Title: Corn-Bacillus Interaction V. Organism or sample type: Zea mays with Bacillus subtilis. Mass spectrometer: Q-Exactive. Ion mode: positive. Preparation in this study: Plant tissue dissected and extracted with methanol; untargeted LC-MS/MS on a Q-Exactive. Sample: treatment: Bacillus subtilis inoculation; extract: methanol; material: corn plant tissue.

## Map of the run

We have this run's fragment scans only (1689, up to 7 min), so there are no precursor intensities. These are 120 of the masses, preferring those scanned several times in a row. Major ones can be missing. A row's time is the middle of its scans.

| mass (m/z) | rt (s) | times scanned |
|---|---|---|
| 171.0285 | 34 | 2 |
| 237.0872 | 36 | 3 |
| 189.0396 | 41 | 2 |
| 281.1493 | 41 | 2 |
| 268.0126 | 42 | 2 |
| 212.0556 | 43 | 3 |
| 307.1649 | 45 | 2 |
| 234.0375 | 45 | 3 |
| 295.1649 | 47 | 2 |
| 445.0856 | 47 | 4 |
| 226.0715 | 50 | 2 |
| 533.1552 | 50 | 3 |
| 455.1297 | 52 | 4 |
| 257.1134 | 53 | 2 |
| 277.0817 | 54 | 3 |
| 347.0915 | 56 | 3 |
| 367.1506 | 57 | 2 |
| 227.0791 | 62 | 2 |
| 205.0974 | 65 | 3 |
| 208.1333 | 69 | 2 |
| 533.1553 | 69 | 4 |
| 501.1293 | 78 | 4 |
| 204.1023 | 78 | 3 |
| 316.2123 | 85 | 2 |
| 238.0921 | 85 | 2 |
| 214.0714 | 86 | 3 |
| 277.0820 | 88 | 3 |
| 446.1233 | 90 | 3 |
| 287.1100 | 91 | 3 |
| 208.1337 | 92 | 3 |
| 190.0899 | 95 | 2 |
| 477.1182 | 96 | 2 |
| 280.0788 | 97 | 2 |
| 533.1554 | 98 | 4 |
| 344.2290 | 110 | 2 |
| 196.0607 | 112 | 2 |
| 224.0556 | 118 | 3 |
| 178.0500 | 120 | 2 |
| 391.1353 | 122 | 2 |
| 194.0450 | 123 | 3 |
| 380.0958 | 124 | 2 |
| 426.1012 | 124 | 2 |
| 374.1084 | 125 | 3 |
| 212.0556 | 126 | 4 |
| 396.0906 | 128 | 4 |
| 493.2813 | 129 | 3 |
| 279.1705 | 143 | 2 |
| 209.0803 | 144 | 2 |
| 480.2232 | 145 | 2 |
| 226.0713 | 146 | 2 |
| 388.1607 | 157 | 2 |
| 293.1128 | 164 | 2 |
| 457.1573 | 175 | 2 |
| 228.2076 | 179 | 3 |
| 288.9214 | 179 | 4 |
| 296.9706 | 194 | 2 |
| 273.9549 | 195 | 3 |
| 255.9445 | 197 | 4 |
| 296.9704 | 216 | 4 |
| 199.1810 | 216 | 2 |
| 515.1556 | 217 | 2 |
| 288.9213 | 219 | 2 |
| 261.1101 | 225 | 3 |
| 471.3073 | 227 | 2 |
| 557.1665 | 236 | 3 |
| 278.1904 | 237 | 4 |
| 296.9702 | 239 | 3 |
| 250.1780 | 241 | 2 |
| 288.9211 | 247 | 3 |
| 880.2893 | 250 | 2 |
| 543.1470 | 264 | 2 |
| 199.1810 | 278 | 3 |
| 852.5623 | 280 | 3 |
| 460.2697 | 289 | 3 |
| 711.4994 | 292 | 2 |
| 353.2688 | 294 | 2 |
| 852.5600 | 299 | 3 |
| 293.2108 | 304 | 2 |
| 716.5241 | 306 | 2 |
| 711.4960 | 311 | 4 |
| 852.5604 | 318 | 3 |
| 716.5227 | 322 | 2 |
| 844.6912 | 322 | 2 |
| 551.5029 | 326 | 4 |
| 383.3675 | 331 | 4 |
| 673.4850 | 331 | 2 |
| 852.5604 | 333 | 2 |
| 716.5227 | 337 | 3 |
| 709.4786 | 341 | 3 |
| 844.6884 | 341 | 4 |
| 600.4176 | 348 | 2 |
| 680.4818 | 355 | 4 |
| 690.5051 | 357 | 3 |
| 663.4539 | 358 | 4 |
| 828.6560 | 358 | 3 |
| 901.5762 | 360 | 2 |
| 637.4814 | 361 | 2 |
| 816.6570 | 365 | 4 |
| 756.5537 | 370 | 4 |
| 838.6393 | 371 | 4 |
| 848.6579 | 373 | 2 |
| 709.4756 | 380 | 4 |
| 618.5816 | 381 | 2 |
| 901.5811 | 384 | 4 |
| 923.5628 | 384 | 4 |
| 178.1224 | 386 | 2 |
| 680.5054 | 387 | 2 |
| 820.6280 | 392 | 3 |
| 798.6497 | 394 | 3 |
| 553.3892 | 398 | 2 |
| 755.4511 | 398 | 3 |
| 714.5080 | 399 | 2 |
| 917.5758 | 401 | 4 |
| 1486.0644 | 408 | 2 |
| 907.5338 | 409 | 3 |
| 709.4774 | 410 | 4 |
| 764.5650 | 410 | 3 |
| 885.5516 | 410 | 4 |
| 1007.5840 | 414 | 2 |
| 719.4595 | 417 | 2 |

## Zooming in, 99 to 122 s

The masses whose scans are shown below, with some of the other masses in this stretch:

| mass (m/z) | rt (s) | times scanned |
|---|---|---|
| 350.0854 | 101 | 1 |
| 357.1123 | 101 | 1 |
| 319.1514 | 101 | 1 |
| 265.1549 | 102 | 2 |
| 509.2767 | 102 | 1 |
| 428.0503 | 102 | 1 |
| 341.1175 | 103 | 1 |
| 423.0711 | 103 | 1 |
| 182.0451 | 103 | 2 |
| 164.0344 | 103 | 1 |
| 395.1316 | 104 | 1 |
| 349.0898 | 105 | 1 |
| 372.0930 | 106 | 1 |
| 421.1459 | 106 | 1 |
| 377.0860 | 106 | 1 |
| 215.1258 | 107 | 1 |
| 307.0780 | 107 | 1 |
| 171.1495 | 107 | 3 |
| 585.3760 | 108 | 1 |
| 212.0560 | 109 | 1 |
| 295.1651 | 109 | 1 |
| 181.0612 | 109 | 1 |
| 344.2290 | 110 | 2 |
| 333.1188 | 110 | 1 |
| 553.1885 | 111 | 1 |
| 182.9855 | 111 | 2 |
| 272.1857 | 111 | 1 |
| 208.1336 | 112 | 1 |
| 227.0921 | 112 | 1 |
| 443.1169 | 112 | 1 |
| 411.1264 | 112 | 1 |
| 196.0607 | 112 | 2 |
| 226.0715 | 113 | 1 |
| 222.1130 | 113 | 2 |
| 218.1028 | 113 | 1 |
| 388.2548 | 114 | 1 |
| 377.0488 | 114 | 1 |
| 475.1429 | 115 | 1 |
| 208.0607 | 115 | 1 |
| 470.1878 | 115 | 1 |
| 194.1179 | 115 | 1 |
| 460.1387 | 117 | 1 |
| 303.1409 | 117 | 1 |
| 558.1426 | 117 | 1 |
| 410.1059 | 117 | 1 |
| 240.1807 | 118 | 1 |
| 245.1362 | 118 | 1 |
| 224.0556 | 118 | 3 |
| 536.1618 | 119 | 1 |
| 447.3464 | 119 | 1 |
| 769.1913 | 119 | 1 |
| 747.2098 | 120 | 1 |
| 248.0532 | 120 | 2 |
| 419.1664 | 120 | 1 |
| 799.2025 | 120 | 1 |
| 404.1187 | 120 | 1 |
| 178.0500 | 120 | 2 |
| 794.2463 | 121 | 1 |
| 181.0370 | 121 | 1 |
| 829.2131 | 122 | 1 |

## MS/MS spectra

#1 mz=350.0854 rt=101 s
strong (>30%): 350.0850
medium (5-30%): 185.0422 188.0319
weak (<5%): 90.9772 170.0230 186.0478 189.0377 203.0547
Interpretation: C14H17NNaO8+; most likely C14H17NO8 as [M+Na]+. No structure assigned.
Peak assignments:
350.0850 = C14H17NNaO8+ (precursor)
188.0319 = C8H7NNaO3+ (C6H10O5 lost)
185.0422 = C6H10NaO5+ (C8H7NO3 lost)
Chance of each structure for C14H17NO8 [M+Na]+:
HBOA + O-Hex, O=C1Nc2ccccc2OC1OC1OC(CO)C(O)C(O)C1O 0.34
O=C1Oc2ccccc2NC1OC1OC(CO)C(O)C(O)C1O 0.05
none of these 0.61

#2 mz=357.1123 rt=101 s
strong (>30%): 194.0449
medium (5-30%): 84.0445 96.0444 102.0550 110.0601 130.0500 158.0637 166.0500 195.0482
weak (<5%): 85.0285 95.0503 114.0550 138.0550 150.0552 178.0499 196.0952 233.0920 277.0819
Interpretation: Fragments with one fitting formula: 130.0500 C5H8NO3+, 102.0550 C4H8NO2+, 84.0445 C4H6NO+. Ranked ion formulas (unconfirmed): C15H21N2O6S+ 0.18. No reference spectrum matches.

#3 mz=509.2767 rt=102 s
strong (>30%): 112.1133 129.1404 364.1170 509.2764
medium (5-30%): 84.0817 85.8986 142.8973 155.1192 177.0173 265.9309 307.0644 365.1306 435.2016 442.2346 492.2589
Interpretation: Composition C28H37N4O5+; not identified further. This scan alone may not settle the call.

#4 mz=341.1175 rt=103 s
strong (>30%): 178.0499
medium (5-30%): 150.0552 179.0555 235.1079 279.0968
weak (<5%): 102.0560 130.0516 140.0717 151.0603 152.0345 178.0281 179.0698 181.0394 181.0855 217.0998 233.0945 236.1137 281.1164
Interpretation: Ranked ion formulas (unconfirmed): C15H21N2O5S+ 0.12. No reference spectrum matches.

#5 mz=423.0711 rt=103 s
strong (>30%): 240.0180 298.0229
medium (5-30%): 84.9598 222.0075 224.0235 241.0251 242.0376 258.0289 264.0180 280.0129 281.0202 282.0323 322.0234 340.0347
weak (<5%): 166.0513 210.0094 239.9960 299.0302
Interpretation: Ranked ion formulas (unconfirmed): C14H19N2O11S+ 0.17. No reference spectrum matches.

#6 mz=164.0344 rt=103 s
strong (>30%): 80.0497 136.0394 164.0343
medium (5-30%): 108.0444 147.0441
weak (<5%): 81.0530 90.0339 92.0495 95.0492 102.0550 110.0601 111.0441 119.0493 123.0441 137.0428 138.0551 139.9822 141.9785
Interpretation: Composition C8H6NO3+; not identified further.
Peak assignments:
164.0343 = C8H6NO3+ (precursor)
136.0394 = C7H6NO2+ (CO lost)
108.0444 = C6H6NO+ (C2O2 lost)
80.0497 = C5H6N+ (C3O3 lost)
Chance of each structure for C8H5NO3 [M+H]+:
O=c1[nH]c2ccccc2oc1=O 0.15
O=C1Oc2ccccc2C1=NO (in silico) 0.04
none of these 0.81

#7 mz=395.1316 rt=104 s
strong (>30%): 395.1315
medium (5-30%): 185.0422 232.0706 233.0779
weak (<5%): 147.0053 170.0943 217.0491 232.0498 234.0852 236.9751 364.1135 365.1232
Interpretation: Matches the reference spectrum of Syringin. Formula C17H24O9, ion [M+Na]+, structure COc1cc(C=CCO)cc(OC)c1OC1OC(CO)C(O)C(O)C1O. Regioisomers cannot be ruled out by MS2.
Peak assignments:
395.1315 = C17H24NaO9+ (precursor)
365.1232 = C16H22NaO8+ (CH2O lost)
364.1135 = C16H21NaO8+•
233.0779 = C11H14NaO4+ (C6H10O5 lost)
232.0706 = C11H13NaO4+•
217.0491 = C12H9O4+
185.0422 = C6H10NaO5+

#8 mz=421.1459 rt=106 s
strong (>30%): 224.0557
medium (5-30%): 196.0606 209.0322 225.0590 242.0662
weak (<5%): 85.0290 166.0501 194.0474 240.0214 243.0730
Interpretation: C16H25N2O11+; most likely C16H21NO11 as [M+NH4]+. No structure assigned.
Peak assignments:
242.0662 = C10H12NO6+ (C6H13NO5 lost)
224.0557 = C10H10NO5+ (C6H15NO6 lost)
209.0322 = C9H7NO5+•
196.0606 = C9H10NO4+
166.0501 = C8H8NO3+

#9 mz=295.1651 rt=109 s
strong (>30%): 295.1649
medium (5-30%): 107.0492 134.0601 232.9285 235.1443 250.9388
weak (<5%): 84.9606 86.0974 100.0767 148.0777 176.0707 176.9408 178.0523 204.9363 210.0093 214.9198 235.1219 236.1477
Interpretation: Tentatively H-Tyr-Leu-OH, CC(C)CC(NC(=O)C(N)Cc1ccc(O)cc1)C(=O)O or a related isomer (C15H22N2O4, [M+H]+). This scan alone may not settle the call.
Peak assignments:
295.1649 = C15H23N2O4+ (precursor)
235.1443 = C13H19N2O2+ (C2H4O2 lost)
176.0707 = C10H10NO2+ (C5H13NO2 lost)
134.0601 = C8H8NO+ (C7H15NO3 lost)
107.0492 = C7H7O+ (C8H16N2O3 lost)
86.0974 = C5H12N+
Chance of each structure for C15H22N2O4 [M+H]+:
H-Tyr-Leu-OH, CC(C)CC(NC(=O)C(N)Cc1ccc(O)cc1)C(=O)O 0.05
H-Tyr-Ile-OH, CCC(C)C(NC(=O)C(N)Cc1ccc(O)cc1)C(=O)O 0.05
CCCCC(NC(=O)C(N)Cc1ccc(O)cc1)C(=O)O 0.03
none of these 0.87

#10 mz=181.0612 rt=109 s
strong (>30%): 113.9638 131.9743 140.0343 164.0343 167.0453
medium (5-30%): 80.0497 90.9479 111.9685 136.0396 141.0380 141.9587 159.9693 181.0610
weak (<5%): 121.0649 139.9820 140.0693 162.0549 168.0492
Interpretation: Composition C8H9N2O3+; not identified further. Likely class: Pyridines and derivatives.
Peak assignments:
181.0610 = C8H9N2O3+ (precursor)
167.0453 = C7H7N2O3+ (CH2 lost)
164.0343 = C8H6NO3+ (NH3 lost)
140.0343 = C6H6NO3+ (C2H3N lost)
136.0396 = C7H6NO2+ (CH3NO lost)
80.0497 = C5H6N+ (C3H3NO3 lost)

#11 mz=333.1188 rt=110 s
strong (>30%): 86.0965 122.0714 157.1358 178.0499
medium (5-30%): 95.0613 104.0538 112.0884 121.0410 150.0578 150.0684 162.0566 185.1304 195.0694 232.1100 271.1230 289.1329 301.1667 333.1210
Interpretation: Elutes with scan 9, and the two masses fit one molecule, C15H22N2O4, as [M+H]+ there and [M+K]+ here. From this scan alone: Fragments with one fitting formula: 95.0613 C5H7N2+, 86.0965 C5H12N+. Formula: undetermined. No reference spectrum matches.

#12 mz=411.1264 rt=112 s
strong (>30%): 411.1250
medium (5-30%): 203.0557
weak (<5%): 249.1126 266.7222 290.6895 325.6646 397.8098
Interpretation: Ion formula probably C17H24NaO10+. This scan alone may not settle the call.
Peak assignments:
411.1250 = C17H24NaO10+ (precursor)
249.1126 = C14H17O4+ (C3H7NaO6 lost)
203.0557 = C8H11O6+

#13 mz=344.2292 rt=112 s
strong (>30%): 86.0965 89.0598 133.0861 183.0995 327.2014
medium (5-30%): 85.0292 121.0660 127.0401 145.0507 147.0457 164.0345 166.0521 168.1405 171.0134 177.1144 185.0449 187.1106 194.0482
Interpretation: Ion formula probably C14H34NO8+. This scan alone may not settle the call.
Peak assignments:
327.2014 = C14H31O8+ (NH3 lost)
187.1106 = C13H15O+
177.1144 = C11H15NO+•
145.0507 = C6H9O4+
133.0861 = C6H13O3+
127.0401 = C6H7O3+
89.0598 = C4H9O2+
85.0292 = C4H5O2+

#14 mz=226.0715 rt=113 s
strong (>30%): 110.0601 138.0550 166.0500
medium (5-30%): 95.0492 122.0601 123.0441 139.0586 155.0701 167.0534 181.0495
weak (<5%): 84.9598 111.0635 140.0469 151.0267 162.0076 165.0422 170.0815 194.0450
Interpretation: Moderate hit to HDMBOA, C1(=O)C(O)Oc2cc(OC)ccc2N1OC; C10H11NO5 as [M+H]+. The formula is firmer than the structure.
Peak assignments:
166.0500 = C8H8NO3+ (C2H4O2 lost)
155.0701 = C8H11O3+ (C2HNO2 lost)
138.0550 = C7H8NO2+ (C3H4O3 lost)
122.0601 = C7H8NO+ (C3H4O4 lost)
110.0601 = C6H8NO+ (C4H4O4 lost)

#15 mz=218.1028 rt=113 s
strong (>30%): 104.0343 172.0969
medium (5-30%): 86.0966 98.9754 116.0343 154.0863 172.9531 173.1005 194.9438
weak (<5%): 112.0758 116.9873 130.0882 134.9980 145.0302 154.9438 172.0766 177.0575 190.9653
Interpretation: C9H16NO5+; most likely C9H15NO5 as [M+H]+. No structure assigned.
Peak assignments:
172.0969 = C8H14NO3+ (CH2O2 lost)
154.0863 = C8H12NO2+ (CH2O2 + H2O lost)
116.0343 = C4H6NO3+ (C5H10O2 lost)
112.0758 = C6H10NO+ (C3H6O4 lost)
104.0343 = C3H6NO3+ (C6H10O2 lost)
86.0966 = C5H12N+ (C4H4O5 lost)

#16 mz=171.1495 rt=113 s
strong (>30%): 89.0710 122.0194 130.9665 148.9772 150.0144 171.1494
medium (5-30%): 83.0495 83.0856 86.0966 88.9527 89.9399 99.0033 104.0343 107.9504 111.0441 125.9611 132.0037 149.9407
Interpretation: Ion formula probably C9H19N2O+. This spectrum alone may not be enough to confirm it. Much of the strong signal is not assigned to this ion.

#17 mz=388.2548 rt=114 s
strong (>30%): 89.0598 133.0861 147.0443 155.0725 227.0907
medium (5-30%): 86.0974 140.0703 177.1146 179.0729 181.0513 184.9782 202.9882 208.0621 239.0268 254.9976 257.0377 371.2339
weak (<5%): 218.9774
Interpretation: Composition C16H38NO9+; not identified further.
Peak assignments:
177.1146 = C11H15NO+•
155.0725 = C11H9N+•
147.0443 = C9H7O2+
133.0861 = C6H13O3+
89.0598 = C4H9O2+

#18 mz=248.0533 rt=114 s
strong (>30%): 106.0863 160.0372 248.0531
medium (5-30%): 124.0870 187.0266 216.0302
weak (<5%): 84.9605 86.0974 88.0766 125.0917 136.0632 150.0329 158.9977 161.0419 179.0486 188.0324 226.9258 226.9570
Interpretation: Composition C10H11NNaO5+; not identified further. Another ion of the same compound would help confirm this.

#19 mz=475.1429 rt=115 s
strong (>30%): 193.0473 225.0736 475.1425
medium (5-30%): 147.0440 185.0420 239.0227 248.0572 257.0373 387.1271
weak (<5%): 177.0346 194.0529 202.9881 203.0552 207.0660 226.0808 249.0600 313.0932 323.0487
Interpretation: C18H28NaO13+; most likely C18H28O13 as [M+Na]+. No structure assigned.
Peak assignments:
475.1425 = C18H28NaO13+ (precursor)
313.0932 = C14H17O8+
249.0600 = C9H13O8+
225.0736 = C9H14NaO5+
207.0660 = C11H11O4+
203.0552 = C8H11O6+
193.0473 = C8H10NaO4+
185.0420 = C6H10NaO5+
147.0440 = C9H7O2+

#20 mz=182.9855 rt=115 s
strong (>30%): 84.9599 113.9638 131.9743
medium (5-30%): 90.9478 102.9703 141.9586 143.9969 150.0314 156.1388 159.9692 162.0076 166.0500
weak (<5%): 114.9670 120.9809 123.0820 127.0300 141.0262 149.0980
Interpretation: Reads as inorganic or metal-containing ion.

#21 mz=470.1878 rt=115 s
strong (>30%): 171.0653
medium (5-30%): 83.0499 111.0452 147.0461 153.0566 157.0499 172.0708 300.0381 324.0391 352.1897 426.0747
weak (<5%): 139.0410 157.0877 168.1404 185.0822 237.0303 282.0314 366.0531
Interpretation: Comes out with scan 19, and the two masses fit one molecule, C18H28O13, as [M+Na]+ there and [M+NH4]+ here. That would make the ion C18H32NO13+.
Peak assignments:
171.0653 = C8H11O4+
157.0499 = C7H9O4+
153.0566 = C11H7N+•
111.0452 = C6H7O2+
83.0499 = C5H7O+

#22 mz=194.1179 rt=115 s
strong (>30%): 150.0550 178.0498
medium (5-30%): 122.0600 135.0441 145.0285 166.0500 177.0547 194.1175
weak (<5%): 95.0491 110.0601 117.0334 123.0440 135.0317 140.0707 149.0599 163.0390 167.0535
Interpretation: Ion formula probably C11H16NO2+. Much of the strong signal is not assigned to this ion.

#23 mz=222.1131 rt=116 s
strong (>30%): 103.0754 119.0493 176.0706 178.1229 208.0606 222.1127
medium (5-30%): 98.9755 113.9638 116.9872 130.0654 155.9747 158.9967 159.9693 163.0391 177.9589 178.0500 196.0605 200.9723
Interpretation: Ion formula probably C12H16NO3+.
Peak assignments:
222.1127 = C12H16NO3+ (precursor)
178.1229 = C11H16NO+ (CO2 lost)
178.0500 = C9H8NO3+ (C3H8 lost)
176.0706 = C10H10NO2+ (C2H6O lost)
163.0391 = C9H7O3+ (C3H9N lost)
130.0654 = C9H8N+ (C3H8O3 lost)
119.0493 = C8H7O+ (C4H9NO2 lost)
103.0754 = C5H11O2+ (C7H5NO lost)

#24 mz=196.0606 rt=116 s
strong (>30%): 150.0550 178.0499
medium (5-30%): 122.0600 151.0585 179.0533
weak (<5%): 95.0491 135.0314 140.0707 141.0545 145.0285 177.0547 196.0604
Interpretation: Composition C9H10NO4+; not identified further.
Peak assignments:
196.0604 = C9H10NO4+ (precursor)
178.0499 = C9H8NO3+ (H2O lost)
150.0550 = C8H8NO2+ (CH2O2 lost)
122.0600 = C7H8NO+ (C2H2O3 lost)

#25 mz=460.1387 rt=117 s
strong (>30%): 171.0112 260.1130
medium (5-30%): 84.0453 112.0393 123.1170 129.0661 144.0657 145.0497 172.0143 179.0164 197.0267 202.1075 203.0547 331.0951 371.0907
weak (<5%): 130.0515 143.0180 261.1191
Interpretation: Losses from the precursor: C5H7NO3 to 331.0951. Fragments with one fitting formula: 144.0657 C6H10NO3+, 123.1170 C9H15+, 112.0393 C5H6NO2+, 84.0453 C4H6NO+. Ranked ion formulas (unconfirmed): C18H26N3O9S+ 0.20. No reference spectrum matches.

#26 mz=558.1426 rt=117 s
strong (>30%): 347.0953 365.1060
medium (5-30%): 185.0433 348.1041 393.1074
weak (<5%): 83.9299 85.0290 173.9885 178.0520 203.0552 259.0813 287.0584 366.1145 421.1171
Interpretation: C21H29NNaO15+; most likely C21H29NO15 as [M+Na]+. No structure assigned.
Peak assignments:
393.1074 = C18H19NO9+•
366.1145 = C15H21NNaO8+ (C6H8O7 lost)
348.1041 = C15H19NNaO7+
203.0552 = C8H11O6+
Chance of each structure for C21H29NO15 [M+Na]+:
COc1ccc2c(c1)OC(OC1OC(COC3OC(CO)C(O)C(O)C3O)C(O)C(O)C1O)C(=O)N2O (in silico) 0.07
COc1ccc2c(c1)OC(OC1OC(CO)C(OC3OC(CO)C(O)C(O)C3O)C(O)C1O)C(=O)N2O (in silico) 0.05
none of these 0.88

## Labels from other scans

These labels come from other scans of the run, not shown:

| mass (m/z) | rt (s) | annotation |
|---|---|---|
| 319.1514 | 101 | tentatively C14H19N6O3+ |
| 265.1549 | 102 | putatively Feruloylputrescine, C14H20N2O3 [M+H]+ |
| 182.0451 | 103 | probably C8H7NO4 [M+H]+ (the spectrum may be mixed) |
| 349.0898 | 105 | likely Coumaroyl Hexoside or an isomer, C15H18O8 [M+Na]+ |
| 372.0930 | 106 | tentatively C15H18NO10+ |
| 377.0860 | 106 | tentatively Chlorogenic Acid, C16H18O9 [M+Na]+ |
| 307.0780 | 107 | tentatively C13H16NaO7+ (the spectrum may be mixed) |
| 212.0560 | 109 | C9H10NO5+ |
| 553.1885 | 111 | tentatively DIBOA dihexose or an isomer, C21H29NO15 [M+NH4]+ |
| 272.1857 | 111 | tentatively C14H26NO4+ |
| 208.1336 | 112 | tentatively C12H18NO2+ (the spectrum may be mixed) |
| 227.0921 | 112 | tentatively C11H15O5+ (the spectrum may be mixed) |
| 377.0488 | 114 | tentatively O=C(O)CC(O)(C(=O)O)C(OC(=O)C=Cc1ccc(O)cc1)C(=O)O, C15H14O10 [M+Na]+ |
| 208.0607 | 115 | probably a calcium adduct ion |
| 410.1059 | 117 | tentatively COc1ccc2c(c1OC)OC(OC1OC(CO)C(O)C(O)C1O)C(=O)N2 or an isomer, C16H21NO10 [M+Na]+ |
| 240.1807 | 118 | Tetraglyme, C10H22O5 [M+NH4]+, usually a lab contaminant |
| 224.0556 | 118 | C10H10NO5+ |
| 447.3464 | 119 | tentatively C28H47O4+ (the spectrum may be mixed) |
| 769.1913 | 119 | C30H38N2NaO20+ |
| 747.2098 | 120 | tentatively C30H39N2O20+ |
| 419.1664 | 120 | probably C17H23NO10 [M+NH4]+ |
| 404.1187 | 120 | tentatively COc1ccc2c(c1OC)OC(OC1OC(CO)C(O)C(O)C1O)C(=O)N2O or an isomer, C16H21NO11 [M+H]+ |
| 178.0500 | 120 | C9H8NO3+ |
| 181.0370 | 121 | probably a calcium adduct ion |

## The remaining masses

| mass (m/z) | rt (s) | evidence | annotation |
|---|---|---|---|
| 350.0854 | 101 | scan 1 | probably C14H17NO8 [M+Na]+ |
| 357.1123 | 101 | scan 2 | unassigned |
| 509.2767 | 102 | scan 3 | probably C28H37N4O5+ |
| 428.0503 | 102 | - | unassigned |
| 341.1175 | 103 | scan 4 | unassigned |
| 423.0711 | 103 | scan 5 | unassigned |
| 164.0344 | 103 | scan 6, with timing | probably [M+H-H2O]+ of the molecule that gives 182.0451 (C8H7NO4) |
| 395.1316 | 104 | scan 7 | putatively Syringin or an isomer, C17H24O9 [M+Na]+ |
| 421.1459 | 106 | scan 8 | probably C16H21NO11 [M+NH4]+ |
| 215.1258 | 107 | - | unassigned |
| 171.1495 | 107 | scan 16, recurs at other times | tentatively C9H19N2O+ (the spectrum may be mixed) (perhaps background, or a peak's tail) |
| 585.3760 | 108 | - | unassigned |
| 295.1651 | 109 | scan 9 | tentatively H-Tyr-Leu-OH or an isomer, C15H22N2O4 [M+H]+ |
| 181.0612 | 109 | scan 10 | C8H9N2O3+ |
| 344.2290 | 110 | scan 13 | tentatively C14H34NO8+ |
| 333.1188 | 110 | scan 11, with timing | probably [M+K]+ of the molecule that gives 295.1651 (tentatively H-Tyr-Leu-OH or an isomer) |
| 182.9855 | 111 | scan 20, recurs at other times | probably an inorganic or metal-containing ion (perhaps background, or a peak's tail) |
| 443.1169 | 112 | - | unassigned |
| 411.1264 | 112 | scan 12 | tentatively C17H24NaO10+ |
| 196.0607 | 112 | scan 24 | C9H10NO4+ |
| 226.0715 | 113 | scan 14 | tentatively HDMBOA or an isomer, C10H11NO5 [M+H]+ |
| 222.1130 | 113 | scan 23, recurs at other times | tentatively C12H16NO3+ (perhaps background, or a peak's tail) |
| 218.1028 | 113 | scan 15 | probably C9H15NO5 [M+H]+ |
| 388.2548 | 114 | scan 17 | C16H38NO9+ |
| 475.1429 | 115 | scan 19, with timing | probably [M+Na]+ of the molecule that gives 470.1878 (C18H28O13) |
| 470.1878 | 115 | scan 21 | probably C18H28O13 [M+NH4]+ |
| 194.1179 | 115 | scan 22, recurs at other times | tentatively C11H16NO2+ (the spectrum may be mixed) (perhaps background, or a peak's tail) |
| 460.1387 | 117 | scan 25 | unassigned |
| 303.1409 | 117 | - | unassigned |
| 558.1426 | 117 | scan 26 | probably C21H29NO15 [M+Na]+ |
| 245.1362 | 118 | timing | probably [M+Na]+ of the molecule that gives 240.1807 (Tetraglyme), usually a lab contaminant |
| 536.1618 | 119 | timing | probably [M+H]+ of the molecule that gives 558.1426 (C21H29NO15) |
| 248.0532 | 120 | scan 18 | probably C10H11NNaO5+ |
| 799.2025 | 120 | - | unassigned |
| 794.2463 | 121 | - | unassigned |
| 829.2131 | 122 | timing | probably [2M+Na]+ of the molecule that gives 404.1187 (C16H21NO11) |

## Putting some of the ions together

- At 103 s, 2 masses probably come from one molecule, C8H7NO4: 182.0451 [M+H]+ and 164.0344 [M+H-H2O]+.
- At 109 s, 2 masses probably come from one molecule, tentatively H-Tyr-Leu-OH or an isomer (C15H22N2O4): 295.1651 [M+H]+ and 333.1188 [M+K]+.
- At 115 s, 2 masses probably come from one molecule, C18H28O13: 470.1878 [M+NH4]+ and 475.1429 [M+Na]+.
- At 117 s, 2 masses probably come from one molecule, C21H29NO15: 558.1426 [M+Na]+ and 536.1618 [M+H]+.
- At 118 s, 2 masses probably come from one molecule, Tetraglyme (C10H22O5), usually a lab contaminant: 240.1807 [M+NH4]+ and 245.1362 [M+Na]+.
- At 120 s, 2 masses probably come from one molecule, tentatively COc1ccc2c(c1OC)OC(OC1OC(CO)C(O)C(O)C1O)C(=O)N2O or an isomer (C16H21NO11): 404.1187 [M+H]+ and 829.2131 [2M+Na]+.